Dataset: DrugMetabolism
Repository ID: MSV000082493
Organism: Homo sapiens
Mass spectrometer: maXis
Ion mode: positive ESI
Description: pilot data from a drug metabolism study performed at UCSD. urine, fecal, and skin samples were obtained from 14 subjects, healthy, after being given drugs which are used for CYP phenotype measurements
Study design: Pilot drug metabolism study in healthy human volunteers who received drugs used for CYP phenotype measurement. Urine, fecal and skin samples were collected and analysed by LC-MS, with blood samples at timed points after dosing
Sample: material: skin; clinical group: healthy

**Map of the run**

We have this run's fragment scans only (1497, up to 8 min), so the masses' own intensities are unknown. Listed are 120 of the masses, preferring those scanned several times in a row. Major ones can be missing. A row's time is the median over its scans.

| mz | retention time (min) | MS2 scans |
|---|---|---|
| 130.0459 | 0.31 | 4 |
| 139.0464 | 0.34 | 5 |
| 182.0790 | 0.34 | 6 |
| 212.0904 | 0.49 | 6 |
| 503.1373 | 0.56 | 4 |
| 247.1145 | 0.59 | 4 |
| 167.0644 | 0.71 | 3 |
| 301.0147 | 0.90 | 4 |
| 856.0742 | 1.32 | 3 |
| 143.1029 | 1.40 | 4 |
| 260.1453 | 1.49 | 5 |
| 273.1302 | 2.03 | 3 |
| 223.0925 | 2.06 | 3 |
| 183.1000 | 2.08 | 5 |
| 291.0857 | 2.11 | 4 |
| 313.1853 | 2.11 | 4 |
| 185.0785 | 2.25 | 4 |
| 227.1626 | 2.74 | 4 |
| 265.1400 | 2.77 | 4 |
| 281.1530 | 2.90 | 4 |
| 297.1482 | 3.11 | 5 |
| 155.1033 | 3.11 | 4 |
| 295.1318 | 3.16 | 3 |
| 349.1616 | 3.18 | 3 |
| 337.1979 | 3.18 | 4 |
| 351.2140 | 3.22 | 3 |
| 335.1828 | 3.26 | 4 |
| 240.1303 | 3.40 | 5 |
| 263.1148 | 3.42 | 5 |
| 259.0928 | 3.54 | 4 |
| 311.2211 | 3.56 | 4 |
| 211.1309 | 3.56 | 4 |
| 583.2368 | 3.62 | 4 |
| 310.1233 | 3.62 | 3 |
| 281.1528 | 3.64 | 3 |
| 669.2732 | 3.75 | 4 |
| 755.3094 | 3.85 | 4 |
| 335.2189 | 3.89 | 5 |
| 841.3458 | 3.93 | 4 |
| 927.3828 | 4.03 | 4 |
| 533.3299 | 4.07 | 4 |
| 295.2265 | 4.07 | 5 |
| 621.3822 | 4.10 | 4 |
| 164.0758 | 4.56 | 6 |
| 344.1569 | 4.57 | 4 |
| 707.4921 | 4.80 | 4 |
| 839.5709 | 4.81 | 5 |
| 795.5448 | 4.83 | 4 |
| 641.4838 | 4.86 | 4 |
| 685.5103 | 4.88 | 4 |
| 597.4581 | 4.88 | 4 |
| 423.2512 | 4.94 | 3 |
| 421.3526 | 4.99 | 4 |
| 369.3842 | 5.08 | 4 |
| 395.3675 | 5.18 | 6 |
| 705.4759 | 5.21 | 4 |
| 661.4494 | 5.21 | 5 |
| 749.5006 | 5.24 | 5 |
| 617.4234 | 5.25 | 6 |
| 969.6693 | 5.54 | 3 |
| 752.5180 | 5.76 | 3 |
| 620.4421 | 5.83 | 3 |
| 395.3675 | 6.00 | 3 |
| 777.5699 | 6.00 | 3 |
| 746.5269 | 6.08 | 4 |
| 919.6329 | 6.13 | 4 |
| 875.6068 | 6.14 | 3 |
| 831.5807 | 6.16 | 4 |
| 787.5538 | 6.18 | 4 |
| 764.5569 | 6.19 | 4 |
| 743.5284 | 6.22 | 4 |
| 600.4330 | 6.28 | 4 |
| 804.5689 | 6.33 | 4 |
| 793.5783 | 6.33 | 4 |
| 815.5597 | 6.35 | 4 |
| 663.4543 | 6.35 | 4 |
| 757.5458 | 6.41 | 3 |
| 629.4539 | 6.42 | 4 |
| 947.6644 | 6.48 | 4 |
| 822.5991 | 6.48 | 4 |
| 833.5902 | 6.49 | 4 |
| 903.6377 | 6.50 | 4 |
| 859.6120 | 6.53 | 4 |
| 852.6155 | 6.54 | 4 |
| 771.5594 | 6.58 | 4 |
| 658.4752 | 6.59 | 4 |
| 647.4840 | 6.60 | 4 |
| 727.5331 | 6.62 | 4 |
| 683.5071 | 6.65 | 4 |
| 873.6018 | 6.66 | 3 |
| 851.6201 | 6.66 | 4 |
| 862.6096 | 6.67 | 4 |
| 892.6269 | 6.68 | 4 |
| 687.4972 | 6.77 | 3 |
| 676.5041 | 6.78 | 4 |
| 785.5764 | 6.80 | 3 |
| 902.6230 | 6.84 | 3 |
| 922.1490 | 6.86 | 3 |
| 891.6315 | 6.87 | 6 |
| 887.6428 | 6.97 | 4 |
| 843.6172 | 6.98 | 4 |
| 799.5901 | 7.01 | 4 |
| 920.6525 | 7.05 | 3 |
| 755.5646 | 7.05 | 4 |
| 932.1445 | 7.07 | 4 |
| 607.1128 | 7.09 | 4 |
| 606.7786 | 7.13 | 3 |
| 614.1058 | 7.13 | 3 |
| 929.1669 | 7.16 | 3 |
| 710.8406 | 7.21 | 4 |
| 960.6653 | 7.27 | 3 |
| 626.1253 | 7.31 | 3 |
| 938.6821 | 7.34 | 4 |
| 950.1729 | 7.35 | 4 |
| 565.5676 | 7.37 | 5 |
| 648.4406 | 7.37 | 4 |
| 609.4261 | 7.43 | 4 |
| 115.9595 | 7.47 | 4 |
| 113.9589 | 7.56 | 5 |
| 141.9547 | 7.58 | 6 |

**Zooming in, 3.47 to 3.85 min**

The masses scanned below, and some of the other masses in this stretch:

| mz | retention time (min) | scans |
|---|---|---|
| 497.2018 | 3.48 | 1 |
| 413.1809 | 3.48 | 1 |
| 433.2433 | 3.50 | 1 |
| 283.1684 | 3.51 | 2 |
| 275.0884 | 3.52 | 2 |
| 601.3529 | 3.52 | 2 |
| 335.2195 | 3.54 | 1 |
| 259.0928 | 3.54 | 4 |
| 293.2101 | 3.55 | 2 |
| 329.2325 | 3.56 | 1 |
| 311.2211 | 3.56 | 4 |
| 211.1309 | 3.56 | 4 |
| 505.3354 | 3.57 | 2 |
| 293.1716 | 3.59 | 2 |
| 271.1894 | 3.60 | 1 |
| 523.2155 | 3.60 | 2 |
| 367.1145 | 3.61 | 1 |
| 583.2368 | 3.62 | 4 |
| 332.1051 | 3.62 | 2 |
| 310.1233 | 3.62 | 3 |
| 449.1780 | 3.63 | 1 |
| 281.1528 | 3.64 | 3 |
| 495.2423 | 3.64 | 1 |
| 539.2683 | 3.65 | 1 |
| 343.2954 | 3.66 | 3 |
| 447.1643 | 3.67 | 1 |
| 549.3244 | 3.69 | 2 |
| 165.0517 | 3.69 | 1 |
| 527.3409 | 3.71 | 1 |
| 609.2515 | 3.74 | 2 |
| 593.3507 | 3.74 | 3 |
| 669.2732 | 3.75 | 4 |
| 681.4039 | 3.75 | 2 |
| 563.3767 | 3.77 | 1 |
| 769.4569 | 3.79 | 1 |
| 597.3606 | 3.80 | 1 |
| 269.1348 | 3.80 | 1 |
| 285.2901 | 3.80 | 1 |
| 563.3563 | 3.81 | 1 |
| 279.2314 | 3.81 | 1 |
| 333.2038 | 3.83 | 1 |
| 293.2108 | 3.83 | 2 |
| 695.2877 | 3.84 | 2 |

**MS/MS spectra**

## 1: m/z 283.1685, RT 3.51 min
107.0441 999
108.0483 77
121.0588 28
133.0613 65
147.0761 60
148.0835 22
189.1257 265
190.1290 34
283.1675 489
Best ion formula, uncertain: C19H23O2+. A better scan would help confirm this. Much of the strong signal is not assigned to this ion.

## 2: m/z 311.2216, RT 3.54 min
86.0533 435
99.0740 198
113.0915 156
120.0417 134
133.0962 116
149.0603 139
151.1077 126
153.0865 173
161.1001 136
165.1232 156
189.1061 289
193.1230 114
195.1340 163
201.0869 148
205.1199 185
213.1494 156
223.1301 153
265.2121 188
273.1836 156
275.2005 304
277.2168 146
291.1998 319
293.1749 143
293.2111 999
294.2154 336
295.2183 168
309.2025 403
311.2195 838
Best ion formula, uncertain: C18H31O4+. Much of the strong signal is not assigned to this ion.

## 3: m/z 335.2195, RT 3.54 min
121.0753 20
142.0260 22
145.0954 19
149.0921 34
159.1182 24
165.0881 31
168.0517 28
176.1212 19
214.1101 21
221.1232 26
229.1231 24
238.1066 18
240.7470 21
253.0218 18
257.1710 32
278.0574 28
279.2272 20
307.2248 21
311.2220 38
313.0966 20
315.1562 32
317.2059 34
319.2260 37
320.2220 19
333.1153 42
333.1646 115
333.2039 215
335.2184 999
Best ion formula, uncertain: C20H31O4+. A better scan would help confirm this.

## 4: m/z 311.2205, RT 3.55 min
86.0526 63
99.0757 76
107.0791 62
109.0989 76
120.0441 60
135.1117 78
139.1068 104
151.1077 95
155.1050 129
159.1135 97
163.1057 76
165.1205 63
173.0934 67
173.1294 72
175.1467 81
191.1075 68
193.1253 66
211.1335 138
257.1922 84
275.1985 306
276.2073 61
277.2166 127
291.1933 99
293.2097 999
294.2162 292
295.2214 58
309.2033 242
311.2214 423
Ion C18H31O4+, likely [M+H]+ of C18H30O4; structure open.
Peak assignments:
  m/z 155.1050 C9H15O2+ (C9H16O2 lost)
  m/z 175.1467 C13H19+ (C5H12O4 lost)
  m/z 211.1335 C12H19O3+ (C6H12O lost)
  m/z 275.1985 C18H27O2+ (2 H2O lost)
  m/z 293.2097 C18H29O3+ (H2O lost)
  m/z 311.2214 C18H31O4+ (precursor)

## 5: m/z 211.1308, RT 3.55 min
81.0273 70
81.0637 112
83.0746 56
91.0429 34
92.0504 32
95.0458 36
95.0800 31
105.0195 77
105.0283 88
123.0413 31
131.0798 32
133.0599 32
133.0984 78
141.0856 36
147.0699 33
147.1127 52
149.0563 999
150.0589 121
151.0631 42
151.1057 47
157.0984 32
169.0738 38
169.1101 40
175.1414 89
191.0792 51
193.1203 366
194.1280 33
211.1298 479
The ion is C12H19O3+. A better scan would help confirm this. Much of the strong signal is not assigned to this ion.

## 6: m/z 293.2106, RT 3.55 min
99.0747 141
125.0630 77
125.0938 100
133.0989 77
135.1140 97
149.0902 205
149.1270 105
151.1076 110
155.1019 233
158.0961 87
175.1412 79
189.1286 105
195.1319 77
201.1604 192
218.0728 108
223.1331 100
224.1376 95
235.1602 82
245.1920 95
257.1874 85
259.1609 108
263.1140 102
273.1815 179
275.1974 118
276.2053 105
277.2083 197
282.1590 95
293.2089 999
Best ion formula, uncertain: C18H29O3+. A better scan would help confirm this. Much of the strong signal is not assigned to this ion.

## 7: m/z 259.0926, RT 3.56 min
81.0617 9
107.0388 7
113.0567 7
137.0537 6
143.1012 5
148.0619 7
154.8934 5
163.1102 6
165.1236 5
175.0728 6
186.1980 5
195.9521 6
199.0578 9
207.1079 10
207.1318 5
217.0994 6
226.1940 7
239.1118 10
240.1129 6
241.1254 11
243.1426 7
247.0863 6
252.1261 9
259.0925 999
Best ion formula, uncertain: C13H16NaO4+. A better scan would help confirm this.

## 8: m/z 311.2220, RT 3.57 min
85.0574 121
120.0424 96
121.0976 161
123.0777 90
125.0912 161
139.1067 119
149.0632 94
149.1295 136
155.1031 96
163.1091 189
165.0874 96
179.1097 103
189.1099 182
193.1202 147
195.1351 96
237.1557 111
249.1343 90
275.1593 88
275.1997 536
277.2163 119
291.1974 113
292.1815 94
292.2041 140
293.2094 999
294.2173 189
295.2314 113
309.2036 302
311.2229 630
Best ion formula, uncertain: C18H31O4+.
Peak assignments:
  m/z 189.1099 C9H17O4+ (C9H14 lost)
  m/z 193.1202 C12H17O2+ (C6H14O2 lost)
  m/z 195.1351 C12H19O2+ (C6H12O2 lost)
  m/z 275.1997 C18H27O2+ (2 H2O lost)
  m/z 293.2094 C18H29O3+ (H2O lost)
  m/z 311.2229 C18H31O4+ (precursor)

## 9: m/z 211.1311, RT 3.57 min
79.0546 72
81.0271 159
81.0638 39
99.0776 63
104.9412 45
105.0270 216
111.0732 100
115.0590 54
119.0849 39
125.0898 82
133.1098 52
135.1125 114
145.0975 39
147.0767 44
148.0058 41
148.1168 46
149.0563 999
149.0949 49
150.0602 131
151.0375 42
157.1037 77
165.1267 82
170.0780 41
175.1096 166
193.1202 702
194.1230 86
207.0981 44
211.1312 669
The ion is C12H19O3+. A better scan would help confirm this.

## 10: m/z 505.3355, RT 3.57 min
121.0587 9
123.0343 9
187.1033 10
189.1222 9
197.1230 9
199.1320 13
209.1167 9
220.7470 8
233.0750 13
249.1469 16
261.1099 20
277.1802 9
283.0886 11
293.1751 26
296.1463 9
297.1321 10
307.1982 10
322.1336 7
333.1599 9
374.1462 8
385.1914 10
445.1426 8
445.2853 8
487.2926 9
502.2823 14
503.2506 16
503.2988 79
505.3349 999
Best ion formula, uncertain: C24H50NaO9+. This ion alone may not settle the call.

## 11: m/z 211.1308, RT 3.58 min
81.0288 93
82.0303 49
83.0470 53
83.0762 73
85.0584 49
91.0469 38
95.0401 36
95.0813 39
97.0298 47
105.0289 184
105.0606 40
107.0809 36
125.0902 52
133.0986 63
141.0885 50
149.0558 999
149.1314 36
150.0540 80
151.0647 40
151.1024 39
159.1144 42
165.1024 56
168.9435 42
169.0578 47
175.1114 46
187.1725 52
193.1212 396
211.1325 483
The ion is C12H19O3+. A better scan would help confirm this. Much of the strong signal is not assigned to this ion.

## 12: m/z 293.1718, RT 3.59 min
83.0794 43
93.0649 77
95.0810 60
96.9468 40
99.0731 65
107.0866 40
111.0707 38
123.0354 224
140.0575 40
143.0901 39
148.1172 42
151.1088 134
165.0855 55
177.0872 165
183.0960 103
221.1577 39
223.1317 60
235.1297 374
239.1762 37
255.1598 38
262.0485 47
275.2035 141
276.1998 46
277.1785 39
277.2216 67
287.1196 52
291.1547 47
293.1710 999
Best ion formula, uncertain: C15H26NaO4+.

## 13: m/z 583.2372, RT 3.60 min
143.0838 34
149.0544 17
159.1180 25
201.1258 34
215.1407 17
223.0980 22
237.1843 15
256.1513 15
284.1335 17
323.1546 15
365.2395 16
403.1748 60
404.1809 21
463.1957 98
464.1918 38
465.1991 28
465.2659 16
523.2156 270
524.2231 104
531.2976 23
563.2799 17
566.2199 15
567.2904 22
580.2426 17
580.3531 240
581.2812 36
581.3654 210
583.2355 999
Best ion formula, uncertain: C26H40NaO13+. A better scan would help confirm this.
Peak assignments:
  m/z 237.1843 C15H25O2+
  m/z 403.1748 C20H28NaO7+ (C6H12O6 lost)
  m/z 583.2355 C26H40NaO13+ (precursor)

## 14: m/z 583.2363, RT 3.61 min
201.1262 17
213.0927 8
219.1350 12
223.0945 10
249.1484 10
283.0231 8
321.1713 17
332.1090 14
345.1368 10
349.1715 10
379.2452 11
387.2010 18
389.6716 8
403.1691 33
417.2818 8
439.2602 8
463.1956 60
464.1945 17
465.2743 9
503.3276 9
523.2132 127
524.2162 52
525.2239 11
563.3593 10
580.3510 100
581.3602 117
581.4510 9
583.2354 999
Best ion formula, uncertain: C26H40NaO13+. A better scan would help confirm this.
Peak assignments:
  m/z 249.1484 C15H21O3+
  m/z 321.1713 C18H25O5+
  m/z 345.1368 C12H25O11+
  m/z 403.1691 C20H28NaO7+ (C6H12O6 lost)
  m/z 523.2132 C24H36NaO11+ (C2H4O2 lost)
  m/z 525.2239 C24H38NaO11+ (C2H2O2 lost)
  m/z 583.2354 C26H40NaO13+ (precursor)

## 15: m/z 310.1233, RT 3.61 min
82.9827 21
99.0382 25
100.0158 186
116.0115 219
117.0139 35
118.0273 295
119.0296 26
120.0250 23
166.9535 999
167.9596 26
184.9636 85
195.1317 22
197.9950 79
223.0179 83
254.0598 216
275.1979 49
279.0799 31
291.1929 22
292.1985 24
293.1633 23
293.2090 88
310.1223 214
Ion C12H25NO4PS+, likely [M+H]+ of C12H24NO4PS; structure open.

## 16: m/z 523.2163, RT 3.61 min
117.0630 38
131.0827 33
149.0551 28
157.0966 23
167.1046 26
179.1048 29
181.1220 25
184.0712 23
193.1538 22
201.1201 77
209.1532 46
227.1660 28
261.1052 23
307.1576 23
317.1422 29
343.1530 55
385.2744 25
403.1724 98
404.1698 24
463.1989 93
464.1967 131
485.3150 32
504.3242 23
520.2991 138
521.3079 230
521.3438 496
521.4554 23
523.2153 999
Best ion formula, uncertain: C24H36NaO11+. A better scan would help confirm this.

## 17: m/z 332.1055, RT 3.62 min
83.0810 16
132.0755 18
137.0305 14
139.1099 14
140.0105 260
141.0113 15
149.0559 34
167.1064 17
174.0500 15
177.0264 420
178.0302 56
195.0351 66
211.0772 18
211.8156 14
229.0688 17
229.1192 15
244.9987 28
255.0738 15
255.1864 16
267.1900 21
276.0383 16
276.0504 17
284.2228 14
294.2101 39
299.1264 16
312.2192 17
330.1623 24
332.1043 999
Appears at about the same time as scan 15, and the two masses fit one molecule, C12H24NO4PS, as [M+H]+ there and [M+Na]+ here. That would make the ion C12H24NNaO4PS+.
Peak assignments:
  m/z 177.0264 C4H11NaO4P+ (C8H13NS lost)
  m/z 244.9987 C7H11NaO4PS+ (C5H13N lost)
  m/z 332.1043 C12H24NNaO4PS+ (precursor)

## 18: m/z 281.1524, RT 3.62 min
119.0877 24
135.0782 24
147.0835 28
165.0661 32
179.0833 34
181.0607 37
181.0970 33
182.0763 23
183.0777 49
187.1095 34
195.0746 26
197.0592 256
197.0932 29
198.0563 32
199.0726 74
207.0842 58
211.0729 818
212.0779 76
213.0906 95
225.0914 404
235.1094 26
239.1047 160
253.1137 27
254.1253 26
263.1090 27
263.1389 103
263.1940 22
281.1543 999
Best ion formula, uncertain: C19H21O2+.
Peak assignments:
  m/z 179.0833 C14H11+ (C5H10O2 lost)
  m/z 183.0777 C13H11O+ (C6H10O lost)
  m/z 187.1095 C13H15O+ (C6H6O lost)
  m/z 197.0592 C13H9O2+ (C6H12 lost)
  m/z 199.0726 C13H11O2+ (C6H10 lost)
  m/z 211.0729 C14H11O2+ (C5H10 lost)
  m/z 213.0906 C14H13O2+ (C5H8 lost)
  m/z 225.0914 C15H13O2+ (C4H8 lost)
  m/z 239.1047 C16H15O2+ (C3H6 lost)
  m/z 281.1543 C19H21O2+ (precursor)

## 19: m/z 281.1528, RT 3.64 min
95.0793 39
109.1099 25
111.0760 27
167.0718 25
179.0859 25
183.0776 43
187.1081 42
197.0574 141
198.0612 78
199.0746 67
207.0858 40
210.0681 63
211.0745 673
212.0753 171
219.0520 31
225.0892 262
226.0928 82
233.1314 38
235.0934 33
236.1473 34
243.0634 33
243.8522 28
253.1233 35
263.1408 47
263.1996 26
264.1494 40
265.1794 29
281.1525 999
Ion C19H21O2+, likely [M+H]+ of C19H20O2; structure open.
Peak assignments:
  m/z 197.0574 C13H9O2+ (C6H12 lost)
  m/z 199.0746 C13H11O2+ (C6H10 lost)
  m/z 211.0745 C14H11O2+ (C5H10 lost)
  m/z 225.0892 C15H13O2+ (C4H8 lost)
  m/z 233.1314 C18H17+ (CH4O2 lost)
  m/z 253.1233 C17H17O2+ (C2H4 lost)
  m/z 263.1408 C19H19O+ (H2O lost)
  m/z 281.1525 C19H21O2+ (precursor)
Structure candidates for C19H20O2 [M+H]+, most likely first:
  Oc1ccc2cc1-c1cc(ccc1O)CCCC=CCC2 (in silico) (7%)
  Oc1ccc2cc1Oc1ccc(cc1)CCCC=CCC2 (4%)
  other (89%)

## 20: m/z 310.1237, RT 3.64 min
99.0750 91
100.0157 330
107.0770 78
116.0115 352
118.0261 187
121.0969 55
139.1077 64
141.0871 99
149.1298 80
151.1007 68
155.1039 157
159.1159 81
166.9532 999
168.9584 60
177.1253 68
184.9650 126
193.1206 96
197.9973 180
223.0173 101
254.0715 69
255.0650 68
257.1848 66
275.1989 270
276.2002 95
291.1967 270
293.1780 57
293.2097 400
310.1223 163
Best ion formula, uncertain: C12H25NO4PS+. A better scan would help confirm this.

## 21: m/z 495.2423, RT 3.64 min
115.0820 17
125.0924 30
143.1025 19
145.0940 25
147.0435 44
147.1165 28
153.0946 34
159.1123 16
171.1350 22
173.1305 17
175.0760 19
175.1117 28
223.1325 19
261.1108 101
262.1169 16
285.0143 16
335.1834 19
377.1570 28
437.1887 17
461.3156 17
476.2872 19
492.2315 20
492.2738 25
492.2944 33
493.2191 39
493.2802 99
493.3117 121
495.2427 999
Mass differences fit C12H20O10 to 171.1350. Small ions: 147.1165 C11H15+. No confident formula. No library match.

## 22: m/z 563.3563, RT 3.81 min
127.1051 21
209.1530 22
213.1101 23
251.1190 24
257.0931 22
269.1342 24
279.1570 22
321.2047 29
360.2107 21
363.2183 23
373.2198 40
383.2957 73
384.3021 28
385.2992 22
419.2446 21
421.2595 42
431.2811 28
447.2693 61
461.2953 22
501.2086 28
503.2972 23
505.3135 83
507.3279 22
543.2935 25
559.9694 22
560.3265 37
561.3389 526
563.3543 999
Mass differences fit C6H12O6 to 383.2957. Tentative formulas, best first: C32H51O8+ 0.40. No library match.

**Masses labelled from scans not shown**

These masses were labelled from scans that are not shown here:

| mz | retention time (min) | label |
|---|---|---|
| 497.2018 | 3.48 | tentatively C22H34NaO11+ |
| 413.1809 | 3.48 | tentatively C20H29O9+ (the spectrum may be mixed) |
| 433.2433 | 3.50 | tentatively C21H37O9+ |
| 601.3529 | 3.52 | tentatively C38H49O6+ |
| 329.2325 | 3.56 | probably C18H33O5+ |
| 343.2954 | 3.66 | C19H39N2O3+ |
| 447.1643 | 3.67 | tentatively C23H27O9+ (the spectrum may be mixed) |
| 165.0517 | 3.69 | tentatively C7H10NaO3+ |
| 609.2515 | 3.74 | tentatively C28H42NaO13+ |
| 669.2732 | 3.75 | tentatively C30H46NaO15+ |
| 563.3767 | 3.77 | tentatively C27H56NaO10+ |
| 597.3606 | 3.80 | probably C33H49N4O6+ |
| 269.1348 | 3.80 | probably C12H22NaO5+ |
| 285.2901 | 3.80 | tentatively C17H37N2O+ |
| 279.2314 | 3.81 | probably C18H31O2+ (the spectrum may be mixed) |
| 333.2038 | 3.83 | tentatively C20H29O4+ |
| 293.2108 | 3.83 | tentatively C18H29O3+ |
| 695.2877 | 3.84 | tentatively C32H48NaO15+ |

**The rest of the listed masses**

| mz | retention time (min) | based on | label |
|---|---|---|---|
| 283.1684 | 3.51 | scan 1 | tentatively C19H23O2+ (the spectrum may be mixed) |
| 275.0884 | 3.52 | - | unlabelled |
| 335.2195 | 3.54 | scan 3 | tentatively C20H31O4+ |
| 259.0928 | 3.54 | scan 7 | tentatively C13H16NaO4+ |
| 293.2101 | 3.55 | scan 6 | tentatively C18H29O3+ (the spectrum may be mixed) |
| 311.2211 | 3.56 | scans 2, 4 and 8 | probably C18H30O4 [M+H]+ |
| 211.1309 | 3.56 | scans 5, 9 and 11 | probably C12H19O3+ (the spectrum may be mixed) |
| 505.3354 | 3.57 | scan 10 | tentatively C24H50NaO9+ |
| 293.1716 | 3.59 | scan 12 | tentatively C15H26NaO4+ |
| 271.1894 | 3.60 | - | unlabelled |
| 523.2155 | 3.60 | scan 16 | tentatively C24H36NaO11+ |
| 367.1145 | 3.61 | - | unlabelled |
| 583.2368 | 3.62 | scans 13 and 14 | tentatively C26H40NaO13+ |
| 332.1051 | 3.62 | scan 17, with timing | probably [M+Na]+ of the molecule that gives 310.1233 (C12H24NO4PS) |
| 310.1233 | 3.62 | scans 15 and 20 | probably C12H24NO4PS [M+H]+ |
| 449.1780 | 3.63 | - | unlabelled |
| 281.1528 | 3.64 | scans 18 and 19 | probably C19H20O2 [M+H]+ |
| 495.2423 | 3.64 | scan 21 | unlabelled |
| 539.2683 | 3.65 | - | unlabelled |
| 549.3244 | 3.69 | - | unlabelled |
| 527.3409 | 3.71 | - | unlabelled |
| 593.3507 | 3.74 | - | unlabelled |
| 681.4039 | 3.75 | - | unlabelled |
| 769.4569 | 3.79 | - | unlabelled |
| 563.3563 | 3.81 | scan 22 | unlabelled |

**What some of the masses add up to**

- At 3.62 min, 2 masses probably come from one molecule, C12H24NO4PS: 310.1233 [M+H]+ and 332.1051 [M+Na]+.